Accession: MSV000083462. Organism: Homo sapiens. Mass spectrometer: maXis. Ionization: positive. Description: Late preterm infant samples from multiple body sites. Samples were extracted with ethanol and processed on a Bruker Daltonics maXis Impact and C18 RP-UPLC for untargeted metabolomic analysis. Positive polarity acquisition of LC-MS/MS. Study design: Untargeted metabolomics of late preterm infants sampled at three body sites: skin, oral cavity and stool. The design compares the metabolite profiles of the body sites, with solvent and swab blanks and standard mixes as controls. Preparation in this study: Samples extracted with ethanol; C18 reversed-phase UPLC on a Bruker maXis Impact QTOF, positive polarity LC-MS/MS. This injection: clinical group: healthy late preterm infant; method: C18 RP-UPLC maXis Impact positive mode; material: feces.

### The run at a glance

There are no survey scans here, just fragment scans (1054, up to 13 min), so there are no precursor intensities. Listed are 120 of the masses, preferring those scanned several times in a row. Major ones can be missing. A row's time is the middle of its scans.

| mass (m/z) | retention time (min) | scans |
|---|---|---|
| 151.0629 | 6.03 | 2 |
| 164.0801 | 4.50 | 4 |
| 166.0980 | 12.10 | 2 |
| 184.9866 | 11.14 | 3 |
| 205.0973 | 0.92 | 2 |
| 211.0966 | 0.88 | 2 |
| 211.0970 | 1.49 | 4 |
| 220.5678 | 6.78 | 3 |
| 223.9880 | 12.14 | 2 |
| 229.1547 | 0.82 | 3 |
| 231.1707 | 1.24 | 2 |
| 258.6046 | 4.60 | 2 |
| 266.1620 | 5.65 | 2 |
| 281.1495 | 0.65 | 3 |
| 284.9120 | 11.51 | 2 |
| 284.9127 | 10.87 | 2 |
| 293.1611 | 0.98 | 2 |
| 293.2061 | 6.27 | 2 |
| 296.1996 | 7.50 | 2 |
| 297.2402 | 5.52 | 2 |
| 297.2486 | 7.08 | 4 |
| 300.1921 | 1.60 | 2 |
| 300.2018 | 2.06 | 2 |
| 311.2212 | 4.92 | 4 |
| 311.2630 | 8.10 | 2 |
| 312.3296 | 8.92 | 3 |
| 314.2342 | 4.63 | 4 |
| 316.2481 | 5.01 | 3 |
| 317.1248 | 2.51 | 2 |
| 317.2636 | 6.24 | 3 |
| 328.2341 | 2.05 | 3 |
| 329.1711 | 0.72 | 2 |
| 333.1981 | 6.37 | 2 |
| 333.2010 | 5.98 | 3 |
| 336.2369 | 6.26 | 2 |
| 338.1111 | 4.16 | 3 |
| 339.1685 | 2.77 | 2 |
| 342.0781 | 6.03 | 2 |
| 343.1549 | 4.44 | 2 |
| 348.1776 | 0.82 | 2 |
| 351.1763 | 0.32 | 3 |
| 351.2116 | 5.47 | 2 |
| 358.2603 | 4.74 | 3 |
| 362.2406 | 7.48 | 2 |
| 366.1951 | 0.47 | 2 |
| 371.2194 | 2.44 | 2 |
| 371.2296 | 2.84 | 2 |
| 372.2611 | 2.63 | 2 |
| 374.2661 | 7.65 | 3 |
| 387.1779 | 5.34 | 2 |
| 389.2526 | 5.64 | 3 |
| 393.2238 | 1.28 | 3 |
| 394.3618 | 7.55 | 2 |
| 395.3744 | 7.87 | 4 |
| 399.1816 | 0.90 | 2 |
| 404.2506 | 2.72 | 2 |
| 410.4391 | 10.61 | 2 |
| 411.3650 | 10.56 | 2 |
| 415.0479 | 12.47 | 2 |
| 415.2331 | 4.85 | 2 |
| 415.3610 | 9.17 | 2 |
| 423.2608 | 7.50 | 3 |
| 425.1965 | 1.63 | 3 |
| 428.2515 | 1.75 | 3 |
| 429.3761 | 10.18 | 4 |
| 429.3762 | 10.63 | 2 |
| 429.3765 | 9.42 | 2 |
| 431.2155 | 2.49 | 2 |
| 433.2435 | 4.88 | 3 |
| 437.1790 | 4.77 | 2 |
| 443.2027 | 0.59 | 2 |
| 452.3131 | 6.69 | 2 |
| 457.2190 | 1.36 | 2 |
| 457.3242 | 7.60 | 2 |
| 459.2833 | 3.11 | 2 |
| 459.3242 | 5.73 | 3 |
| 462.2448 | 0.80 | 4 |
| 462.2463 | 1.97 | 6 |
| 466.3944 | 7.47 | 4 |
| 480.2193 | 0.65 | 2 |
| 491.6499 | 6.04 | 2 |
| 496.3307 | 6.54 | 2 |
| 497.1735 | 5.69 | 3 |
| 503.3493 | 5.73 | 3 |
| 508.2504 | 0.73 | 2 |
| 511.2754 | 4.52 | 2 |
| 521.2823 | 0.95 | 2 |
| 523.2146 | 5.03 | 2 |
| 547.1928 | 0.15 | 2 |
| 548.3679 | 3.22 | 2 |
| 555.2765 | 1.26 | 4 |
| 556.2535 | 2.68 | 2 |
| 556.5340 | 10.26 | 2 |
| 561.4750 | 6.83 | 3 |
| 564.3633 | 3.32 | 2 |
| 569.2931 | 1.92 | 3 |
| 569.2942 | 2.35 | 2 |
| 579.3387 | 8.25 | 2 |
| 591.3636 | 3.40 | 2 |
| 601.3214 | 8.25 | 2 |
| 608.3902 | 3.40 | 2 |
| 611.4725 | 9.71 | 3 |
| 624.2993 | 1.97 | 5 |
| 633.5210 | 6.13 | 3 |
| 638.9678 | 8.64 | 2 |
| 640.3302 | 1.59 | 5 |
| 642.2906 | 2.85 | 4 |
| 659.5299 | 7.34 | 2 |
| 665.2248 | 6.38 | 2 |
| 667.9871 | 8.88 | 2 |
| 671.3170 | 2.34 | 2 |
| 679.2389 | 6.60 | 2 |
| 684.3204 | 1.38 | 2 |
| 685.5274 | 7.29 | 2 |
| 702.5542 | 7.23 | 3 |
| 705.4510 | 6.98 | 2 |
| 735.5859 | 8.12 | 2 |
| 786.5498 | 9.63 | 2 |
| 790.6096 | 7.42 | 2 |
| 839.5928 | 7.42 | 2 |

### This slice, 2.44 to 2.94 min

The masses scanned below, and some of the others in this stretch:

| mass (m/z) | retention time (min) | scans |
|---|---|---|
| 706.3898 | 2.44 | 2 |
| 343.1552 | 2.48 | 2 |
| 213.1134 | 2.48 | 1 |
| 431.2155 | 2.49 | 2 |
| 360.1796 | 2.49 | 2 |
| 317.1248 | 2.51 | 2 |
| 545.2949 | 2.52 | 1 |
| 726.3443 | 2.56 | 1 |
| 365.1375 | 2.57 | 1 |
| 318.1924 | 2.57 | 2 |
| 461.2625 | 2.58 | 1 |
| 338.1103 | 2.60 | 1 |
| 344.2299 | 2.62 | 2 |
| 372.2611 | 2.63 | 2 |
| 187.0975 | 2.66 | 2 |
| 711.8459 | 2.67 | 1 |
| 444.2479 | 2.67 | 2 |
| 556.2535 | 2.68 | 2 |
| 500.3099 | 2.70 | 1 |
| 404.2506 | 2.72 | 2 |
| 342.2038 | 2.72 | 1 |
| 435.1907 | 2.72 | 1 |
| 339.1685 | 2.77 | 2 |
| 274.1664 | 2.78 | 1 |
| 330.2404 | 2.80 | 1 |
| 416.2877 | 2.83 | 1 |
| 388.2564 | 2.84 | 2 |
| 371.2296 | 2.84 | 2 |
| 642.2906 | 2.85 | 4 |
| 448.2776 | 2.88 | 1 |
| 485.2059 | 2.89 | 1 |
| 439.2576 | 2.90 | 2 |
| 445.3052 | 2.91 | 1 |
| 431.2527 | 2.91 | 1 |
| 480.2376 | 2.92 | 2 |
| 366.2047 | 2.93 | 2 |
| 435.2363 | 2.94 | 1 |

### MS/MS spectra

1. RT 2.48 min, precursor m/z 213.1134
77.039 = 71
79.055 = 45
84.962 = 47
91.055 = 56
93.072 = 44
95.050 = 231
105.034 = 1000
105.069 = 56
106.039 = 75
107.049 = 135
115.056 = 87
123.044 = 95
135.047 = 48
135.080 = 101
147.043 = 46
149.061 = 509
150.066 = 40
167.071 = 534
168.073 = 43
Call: Ion C11H17O4+, likely [M+H]+ of C11H16O4; structure open. (p = 0.86).
Peaks:
- 167.071 C9H11O3+ (C2H6O lost)
- 149.061 C9H9O2+
- 147.043 C9H7O2+
- 135.080 C9H11O+ (C2H6O3 lost)
- 123.044 C7H7O2+ (C4H10O2 lost)
- 115.056 C9H7+
- 107.049 C7H7O+
- 105.069 C8H9+
- 105.034 C7H5O+
- 95.050 C6H7O+
- 93.072 C7H9+
- 91.055 C7H7+
- 79.055 C6H7+
- 77.039 C6H5+
Candidates for C11H16O4 [M+H]+, with the chance of each:
- 0.11 4-(3-hydroxypropyl)-2,6-dimethoxyphenol, COc1cc(CCCO)cc(OC)c1O
- 0.04 2-[2-hydroxyethoxy(phenyl)methoxy]ethanol, OCCOC(OCCO)c1ccccc1
- 0.85 not listed

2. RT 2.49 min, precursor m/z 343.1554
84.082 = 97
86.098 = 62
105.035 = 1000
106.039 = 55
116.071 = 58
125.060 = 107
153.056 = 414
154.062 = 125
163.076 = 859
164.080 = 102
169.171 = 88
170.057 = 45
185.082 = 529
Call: Ion C20H23O5+, likely [M+H]+ of C20H22O5; structure open. (p = 0.82).
Peaks:
- 185.082 C9H13O4+
- 163.076 C10H11O2+
- 153.056 C8H9O3+
- 125.060 C7H9O2+
- 105.035 C7H5O+

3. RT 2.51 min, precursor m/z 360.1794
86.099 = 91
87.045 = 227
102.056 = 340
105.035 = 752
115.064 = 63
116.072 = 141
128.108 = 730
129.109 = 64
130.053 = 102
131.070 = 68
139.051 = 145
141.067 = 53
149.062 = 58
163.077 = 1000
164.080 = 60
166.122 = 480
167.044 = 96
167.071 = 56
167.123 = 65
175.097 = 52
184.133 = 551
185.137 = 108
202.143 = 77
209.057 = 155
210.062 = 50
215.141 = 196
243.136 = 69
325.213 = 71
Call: Appears at about the same time as scan 2, and the two masses fit one molecule, C20H22O5, as [M+H]+ there and [M+NH4]+ here. The ion is then C20H26NO5+.
Peaks:
- 202.143 C10H20NO3+
- 184.133 C10H18NO2+
- 175.097 C8H15O4+
- 167.071 C9H11O3+
- 166.122 C10H16NO+
- 163.077 C10H11O2+
- 149.062 C9H9O2+
- 131.070 C6H11O3+
- 128.108 C7H14NO+
- 116.072 C5H10NO2+
- 105.035 C7H5O+
- 102.056 C4H8NO2+
- 87.045 C4H7O2+
- 86.099 C5H12N+
Candidates for C20H22O5 [M+NH4]+, with the chance of each:
- 0.28 Di(propylene glycol) dibenzoate, CC(COCC(C)OC(=O)c1ccccc1)OC(=O)c1ccccc1
- 0.04 2-(2-benzoyloxypropoxy)propyl benzoate, CC(COC(=O)c1ccccc1)OCC(C)OC(=O)c1ccccc1
- 0.03 3-(3-benzoyloxypropoxy)propyl benzoate, O=C(OCCCOCCCOC(=O)c1ccccc1)c1ccccc1
- 0.65 not listed

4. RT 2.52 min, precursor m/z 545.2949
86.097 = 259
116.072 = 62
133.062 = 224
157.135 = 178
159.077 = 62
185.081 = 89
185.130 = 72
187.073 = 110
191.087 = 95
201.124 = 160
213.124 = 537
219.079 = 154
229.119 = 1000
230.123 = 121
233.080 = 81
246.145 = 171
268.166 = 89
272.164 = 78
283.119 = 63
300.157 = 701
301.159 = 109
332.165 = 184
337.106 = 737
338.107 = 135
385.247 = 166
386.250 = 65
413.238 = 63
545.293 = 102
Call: Fragments with one fitting formula: 116.072 C5H10NO2+, 86.097 C5H12N+. Often a marker: 86.097 (leucine or isoleucine immonium); isomers are possible.

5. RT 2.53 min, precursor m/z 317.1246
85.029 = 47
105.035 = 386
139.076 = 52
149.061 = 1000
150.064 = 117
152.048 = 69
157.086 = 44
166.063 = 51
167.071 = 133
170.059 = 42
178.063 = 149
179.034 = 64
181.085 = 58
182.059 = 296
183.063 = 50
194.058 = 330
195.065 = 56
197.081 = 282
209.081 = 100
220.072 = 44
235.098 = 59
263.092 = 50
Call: [M+H]+ of C18H18O5; best candidate, uncertain: Diethylene glycol dibenzoate, O=C(OCCOCCOC(=O)c1ccccc1)c1ccccc1. The selected precursor is its M+2 isotope peak. (p = 0.65)

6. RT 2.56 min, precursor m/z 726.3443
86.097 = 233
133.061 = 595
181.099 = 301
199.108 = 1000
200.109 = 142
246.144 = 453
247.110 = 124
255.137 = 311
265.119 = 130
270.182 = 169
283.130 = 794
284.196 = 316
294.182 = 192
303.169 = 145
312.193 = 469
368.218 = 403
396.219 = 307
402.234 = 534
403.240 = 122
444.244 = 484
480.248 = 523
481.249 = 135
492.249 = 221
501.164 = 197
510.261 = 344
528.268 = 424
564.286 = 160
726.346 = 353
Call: Tentative composition C29H52N5O16+. (p = 0.54).
Peaks:
- 726.346 C29H52N5O16+ precursor
- 501.164 C17H29N2O15+
- 283.130 C13H19N2O5+
- 270.182 C13H24N3O3+
- 265.119 C13H17N2O4+
- 247.110 C13H15N2O3+
- 246.144 C10H20N3O4+
- 199.108 C9H15N2O3+
- 181.099 C9H13N2O2+
- 133.061 C4H9N2O3+
- 86.097 C5H12N+

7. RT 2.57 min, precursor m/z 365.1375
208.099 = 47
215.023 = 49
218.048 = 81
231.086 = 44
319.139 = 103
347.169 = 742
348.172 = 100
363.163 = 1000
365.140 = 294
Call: Ion formula C20H22NaO5+; adduct and structure open. This ion alone may not settle the call. Much of the strong signal is not assigned to this ion.

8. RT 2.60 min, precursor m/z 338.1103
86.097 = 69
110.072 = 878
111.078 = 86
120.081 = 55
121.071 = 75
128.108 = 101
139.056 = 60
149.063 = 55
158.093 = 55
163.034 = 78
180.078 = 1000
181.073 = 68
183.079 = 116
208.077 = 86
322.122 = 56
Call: [M+Na]+ of C18H18O5; best candidate, uncertain: Diethylene glycol dibenzoate, O=C(OCCOCCOC(=O)c1ccccc1)c1ccccc1. The selected precursor is its M+1 isotope peak. (p = 0.68)

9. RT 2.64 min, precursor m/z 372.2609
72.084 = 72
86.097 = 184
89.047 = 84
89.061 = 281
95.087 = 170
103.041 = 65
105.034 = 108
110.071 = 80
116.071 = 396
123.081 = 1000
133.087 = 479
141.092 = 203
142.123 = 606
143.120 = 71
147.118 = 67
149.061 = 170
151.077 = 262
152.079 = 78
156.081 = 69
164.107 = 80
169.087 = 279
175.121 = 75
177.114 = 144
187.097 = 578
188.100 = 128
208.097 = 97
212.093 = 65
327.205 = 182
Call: Tentative composition C16H38NO8+. (p = 0.85). Class: Organooxygen compounds. A better scan would help confirm this.
Peaks:
- 327.205 C14H31O8+ (C2H7N lost)
- 187.097 C9H15O4+
- 177.114 C8H17O4+
- 169.087 C9H13O3+
- 164.107 C10H14NO+
- 156.081 C11H10N+
- 151.077 C9H11O2+
- 149.061 C9H9O2+
- 147.118 C11H15+
- 141.092 C8H13O2+
- 133.087 C6H13O3+
- 123.081 C8H11O+
- 105.034 C7H5O+
- 103.041 C4H7O3+
- 95.087 C7H11+
- 89.061 C4H9O2+

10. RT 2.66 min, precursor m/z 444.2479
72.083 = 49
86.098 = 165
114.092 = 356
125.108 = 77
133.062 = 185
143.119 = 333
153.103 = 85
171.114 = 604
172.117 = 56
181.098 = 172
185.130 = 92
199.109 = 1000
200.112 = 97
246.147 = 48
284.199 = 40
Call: Ion C19H34N5O7+, likely [M+H]+ of C19H33N5O7; structure open. (p = 0.82).
Peaks:
- 284.199 C14H26N3O3+
- 246.147 C10H20N3O4+
- 199.109 C9H15N2O3+
- 185.130 C9H17N2O2+
- 181.098 C9H13N2O2+
- 171.114 C8H15N2O2+
- 153.103 C8H13N2O+
- 143.119 C7H15N2O+
- 133.062 C4H9N2O3+
- 125.108 C7H13N2+
- 114.092 C6H12NO+
- 86.098 C5H12N+
- 72.083 C4H10N+

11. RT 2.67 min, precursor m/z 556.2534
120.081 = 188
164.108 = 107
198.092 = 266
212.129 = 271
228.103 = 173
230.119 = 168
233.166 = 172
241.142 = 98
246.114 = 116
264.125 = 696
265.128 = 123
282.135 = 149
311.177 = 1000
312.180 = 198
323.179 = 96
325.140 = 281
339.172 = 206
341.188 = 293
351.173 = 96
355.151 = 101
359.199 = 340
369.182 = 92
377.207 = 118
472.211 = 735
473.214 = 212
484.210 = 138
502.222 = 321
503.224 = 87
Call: Neutral losses: 3 H2O to 502.222. Formula candidates: C23H43NO12P+ 0.11.

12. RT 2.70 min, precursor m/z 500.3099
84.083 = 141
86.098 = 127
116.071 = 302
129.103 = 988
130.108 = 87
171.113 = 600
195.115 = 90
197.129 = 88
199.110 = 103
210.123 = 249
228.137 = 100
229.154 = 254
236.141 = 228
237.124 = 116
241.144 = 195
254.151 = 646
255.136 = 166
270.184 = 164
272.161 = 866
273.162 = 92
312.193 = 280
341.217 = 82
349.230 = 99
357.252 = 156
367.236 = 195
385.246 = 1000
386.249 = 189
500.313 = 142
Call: Fragments with one fitting formula: 116.071 C5H10NO2+, 86.098 C5H12N+, 84.083 C5H10N+.

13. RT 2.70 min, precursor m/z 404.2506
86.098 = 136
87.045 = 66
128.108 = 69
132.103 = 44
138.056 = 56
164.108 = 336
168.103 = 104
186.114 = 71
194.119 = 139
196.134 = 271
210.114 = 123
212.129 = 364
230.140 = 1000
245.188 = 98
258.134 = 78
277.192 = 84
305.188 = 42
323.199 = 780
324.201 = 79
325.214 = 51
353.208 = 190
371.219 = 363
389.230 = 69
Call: Fragments with one fitting formula: 87.045 C4H7O2+, 86.098 C5H12N+.

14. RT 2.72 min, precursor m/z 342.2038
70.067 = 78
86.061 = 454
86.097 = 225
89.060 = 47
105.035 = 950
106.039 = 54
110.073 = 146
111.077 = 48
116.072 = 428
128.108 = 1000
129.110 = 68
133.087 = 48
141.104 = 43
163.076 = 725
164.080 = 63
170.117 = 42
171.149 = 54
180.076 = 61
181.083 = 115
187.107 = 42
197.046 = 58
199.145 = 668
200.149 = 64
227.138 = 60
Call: Fragments with one fitting formula: 116.072 C5H10NO2+, 86.097 C5H12N+, 86.061 C4H8NO+, 70.067 C4H8N+. Often a marker: 86.097 (leucine or isoleucine immonium); isomers are possible. Formula candidates: C16H28N3O5+ 0.27.

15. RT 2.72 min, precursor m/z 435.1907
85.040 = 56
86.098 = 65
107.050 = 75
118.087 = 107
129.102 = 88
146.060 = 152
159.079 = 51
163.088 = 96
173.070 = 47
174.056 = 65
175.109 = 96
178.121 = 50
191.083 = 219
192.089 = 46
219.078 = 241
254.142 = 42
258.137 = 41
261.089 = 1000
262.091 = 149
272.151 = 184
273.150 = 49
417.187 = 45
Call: Fragments with one fitting formula: 118.087 C5H12NO2+, 86.098 C5H12N+, 85.040 C3H5N2O+. Formula candidates: C20H27N4O7+ 0.08.

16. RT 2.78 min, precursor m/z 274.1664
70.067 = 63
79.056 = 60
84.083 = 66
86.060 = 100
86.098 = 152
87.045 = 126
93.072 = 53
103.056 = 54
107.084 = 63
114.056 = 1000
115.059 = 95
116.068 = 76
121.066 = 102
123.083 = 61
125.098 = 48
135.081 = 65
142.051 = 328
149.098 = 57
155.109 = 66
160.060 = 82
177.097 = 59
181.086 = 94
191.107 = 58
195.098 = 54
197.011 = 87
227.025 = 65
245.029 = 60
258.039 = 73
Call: Tentative composition C13H24NO5+. (p = 0.53).
Peaks:
- 191.107 C12H15O2+
- 181.086 C10H13O3+
- 160.060 C6H10NO4+
- 155.109 C9H15O2+
- 149.098 C10H13O+
- 142.051 C6H8NO3+
- 135.081 C9H11O+
- 125.098 C8H13O+
- 121.066 C8H9O+
- 114.056 C5H8NO2+
- 107.084 C8H11+
- 103.056 C8H7+
- 93.072 C7H9+
- 87.045 C4H7O2+
- 86.098 C5H12N+
- 86.060 C4H8NO+
- 84.083 C5H10N+
- 79.056 C6H7+
- 70.067 C4H8N+

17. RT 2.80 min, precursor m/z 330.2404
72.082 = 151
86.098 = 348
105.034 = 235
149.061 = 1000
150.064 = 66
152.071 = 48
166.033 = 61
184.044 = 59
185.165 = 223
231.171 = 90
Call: Fragments with one fitting formula: 86.098 C5H12N+, 72.082 C4H10N+. Often a marker: 86.098 (leucine or isoleucine immonium); isomers are possible. Formula candidates: C16H32N3O4+ 0.19.

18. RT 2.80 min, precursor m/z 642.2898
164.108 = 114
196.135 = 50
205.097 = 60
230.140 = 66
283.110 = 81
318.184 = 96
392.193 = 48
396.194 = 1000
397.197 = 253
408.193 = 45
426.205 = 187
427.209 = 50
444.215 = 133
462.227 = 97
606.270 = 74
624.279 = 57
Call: Tentative composition C29H44N3O13+. (p = 0.53).
Peaks:
- 624.279 C29H42N3O12+ (H2O lost)
- 606.270 C29H40N3O11+ (2 H2O lost)
- 462.227 C23H32N3O7+
- 318.184 C17H24N3O3+
- 230.140 C11H20NO4+
- 205.097 C11H13N2O2+
- 196.135 C11H18NO2+
- 164.108 C10H14NO+

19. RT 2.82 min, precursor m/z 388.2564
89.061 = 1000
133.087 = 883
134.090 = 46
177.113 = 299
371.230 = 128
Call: [M+NH4]+ of C16H34O9, probably Octaethylene glycol, OCCOCCOCCOCCOCCOCCOCCOCCO. (p = 0.89).
Peaks:
- 371.230 C16H35O9+ (NH3 lost)
- 177.113 C8H17O4+
- 133.087 C6H13O3+
- 89.061 C4H9O2+
Candidates for C16H34O9 [M+NH4]+, with the chance of each:
- 0.89 Octaethylene glycol, OCCOCCOCCOCCOCCOCCOCCOCCO
- 0.11 not listed

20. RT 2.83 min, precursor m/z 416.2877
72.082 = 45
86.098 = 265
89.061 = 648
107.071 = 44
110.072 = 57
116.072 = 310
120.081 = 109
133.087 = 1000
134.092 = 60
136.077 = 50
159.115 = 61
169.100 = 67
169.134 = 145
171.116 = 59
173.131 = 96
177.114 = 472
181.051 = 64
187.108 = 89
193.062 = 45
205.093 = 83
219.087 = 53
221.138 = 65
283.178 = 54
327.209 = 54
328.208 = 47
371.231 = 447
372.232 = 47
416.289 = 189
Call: Tentative composition C18H42NO9+. (p = 0.84).
Peaks:
- 416.289 C18H42NO9+ precursor
- 371.231 C16H35O9+ (C2H7N lost)
- 283.178 C12H27O7+
- 221.138 C10H21O5+
- 219.087 C9H15O6+
- 181.051 C9H9O4+
- 177.114 C8H17O4+
- 171.116 C13H15+
- 133.087 C6H13O3+
- 107.071 C4H11O3+
- 89.061 C4H9O2+

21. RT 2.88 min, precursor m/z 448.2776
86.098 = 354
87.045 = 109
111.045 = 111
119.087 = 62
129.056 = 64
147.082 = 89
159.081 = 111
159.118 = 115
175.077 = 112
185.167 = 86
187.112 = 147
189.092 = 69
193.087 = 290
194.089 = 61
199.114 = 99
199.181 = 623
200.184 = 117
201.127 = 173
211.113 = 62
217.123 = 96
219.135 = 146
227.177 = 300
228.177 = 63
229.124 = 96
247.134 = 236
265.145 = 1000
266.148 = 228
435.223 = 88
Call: Tentative composition C19H38N5O7+. This ion alone may not settle the call. (p = 0.73).
Peaks:
- 229.124 C15H17O2+
- 228.177 C16H22N+
- 227.177 C12H23N2O2+
- 219.135 C9H19N2O4+
- 217.123 C14H17O2+
- 211.113 C15H15O+
- 199.181 C11H23N2O+
- 199.114 C14H15O+
- 193.087 C11H13O3+
- 189.092 C12H13O2+
- 187.112 C13H15O+
- 185.167 C10H21N2O+
- 175.077 C11H11O2+
- 159.118 C12H15+
- 159.081 C11H11O+
- 147.082 C10H11O+
- 129.056 C6H9O3+
- 119.087 C9H11+
- 111.045 C6H7O2+
- 87.045 C4H7O2+
- 86.098 C5H12N+

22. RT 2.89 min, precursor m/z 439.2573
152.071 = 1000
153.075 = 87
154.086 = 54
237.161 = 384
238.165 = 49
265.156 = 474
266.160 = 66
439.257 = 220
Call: Tentative composition C21H35N4O6+. This ion alone may not settle the call. (p = 0.52).
Peaks:
- 439.257 C21H35N4O6+ precursor
- 265.156 C14H21N2O3+
- 237.161 C13H21N2O2+
- 154.086 C8H12NO2+
- 152.071 C8H10NO2+

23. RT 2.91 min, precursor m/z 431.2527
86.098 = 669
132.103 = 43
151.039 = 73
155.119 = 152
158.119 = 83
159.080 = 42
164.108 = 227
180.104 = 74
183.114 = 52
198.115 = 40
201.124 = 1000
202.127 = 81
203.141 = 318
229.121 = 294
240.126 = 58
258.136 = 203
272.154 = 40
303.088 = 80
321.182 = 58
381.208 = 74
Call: Ion C19H35N4O7+, likely [M+H]+ of C19H34N4O7; structure open. A better scan would help confirm this. (p = 0.93).
Peaks:
- 258.136 C12H20NO5+
- 240.126 C12H18NO4+
- 229.121 C10H17N2O4+
- 203.141 C9H19N2O3+
- 201.124 C9H17N2O3+
- 198.115 C10H16NO3+
- 183.114 C9H15N2O2+
- 180.104 C10H14NO2+
- 164.108 C10H14NO+
- 159.080 C11H11O+
- 158.119 C8H16NO2+
- 155.119 C8H15N2O+
- 151.039 C8H7O3+
- 132.103 C6H14NO2+
- 86.098 C5H12N+

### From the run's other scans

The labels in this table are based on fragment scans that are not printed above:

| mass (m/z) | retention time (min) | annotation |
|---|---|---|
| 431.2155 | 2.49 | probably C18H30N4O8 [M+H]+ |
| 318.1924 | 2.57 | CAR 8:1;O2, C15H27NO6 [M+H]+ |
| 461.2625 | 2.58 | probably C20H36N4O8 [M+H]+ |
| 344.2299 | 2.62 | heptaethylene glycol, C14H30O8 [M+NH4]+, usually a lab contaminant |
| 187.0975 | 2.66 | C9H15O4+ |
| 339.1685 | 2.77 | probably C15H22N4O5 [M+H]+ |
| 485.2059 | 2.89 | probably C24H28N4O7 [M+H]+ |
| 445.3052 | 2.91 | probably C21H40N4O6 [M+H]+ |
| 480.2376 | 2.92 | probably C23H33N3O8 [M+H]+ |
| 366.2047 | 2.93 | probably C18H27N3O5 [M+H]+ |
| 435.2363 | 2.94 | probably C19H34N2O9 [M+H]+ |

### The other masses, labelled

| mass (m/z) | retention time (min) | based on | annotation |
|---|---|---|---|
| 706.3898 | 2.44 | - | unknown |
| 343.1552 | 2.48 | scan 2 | probably C20H22O5 [M+H]+ |
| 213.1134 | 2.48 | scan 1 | probably C11H16O4 [M+H]+ |
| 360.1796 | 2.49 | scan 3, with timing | probably [M+NH4]+ of the molecule that gives 343.1552 (C20H22O5) |
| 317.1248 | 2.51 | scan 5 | perhaps an isotope peak of C18H19O5+ |
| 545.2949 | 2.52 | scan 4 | unknown |
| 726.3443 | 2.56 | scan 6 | tentatively C29H52N5O16+ |
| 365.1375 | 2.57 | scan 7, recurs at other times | probably C20H22NaO5+ (the spectrum may be mixed) (perhaps background, or a peak's tail) |
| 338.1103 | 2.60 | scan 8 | perhaps an isotope peak of C18H18NaO5+ |
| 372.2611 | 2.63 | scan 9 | tentatively C16H38NO8+ |
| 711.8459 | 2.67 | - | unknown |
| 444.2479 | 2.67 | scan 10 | probably C19H33N5O7 [M+H]+ |
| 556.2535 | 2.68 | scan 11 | unknown |
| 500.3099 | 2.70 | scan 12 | unknown |
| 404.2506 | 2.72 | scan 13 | unknown |
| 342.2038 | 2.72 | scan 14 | unknown |
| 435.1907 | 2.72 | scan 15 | unknown |
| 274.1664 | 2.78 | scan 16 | tentatively C13H24NO5+ |
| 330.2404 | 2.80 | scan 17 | unknown |
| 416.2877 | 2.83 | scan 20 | tentatively C18H42NO9+ |
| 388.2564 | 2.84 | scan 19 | likely Octaethylene glycol, C16H34O9 [M+NH4]+, usually a lab contaminant |
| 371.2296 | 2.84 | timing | probably [M+H]+ of the molecule that gives 388.2564 (likely Octaethylene glycol), usually a lab contaminant |
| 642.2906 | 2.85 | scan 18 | tentatively C29H44N3O13+ |
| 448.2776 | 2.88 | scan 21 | tentatively C19H38N5O7+ |
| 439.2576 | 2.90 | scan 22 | tentatively C21H35N4O6+ |
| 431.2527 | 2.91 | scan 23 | probably C19H34N4O7 [M+H]+ |

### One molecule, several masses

- At 2.48 min, 2 masses probably come from one molecule, C20H22O5: 343.1552 [M+H]+ and 360.1796 [M+NH4]+.
- At 2.84 min, 2 masses probably come from one molecule, likely Octaethylene glycol (C16H34O9), usually a lab contaminant: 388.2564 [M+NH4]+ and 371.2296 [M+H]+.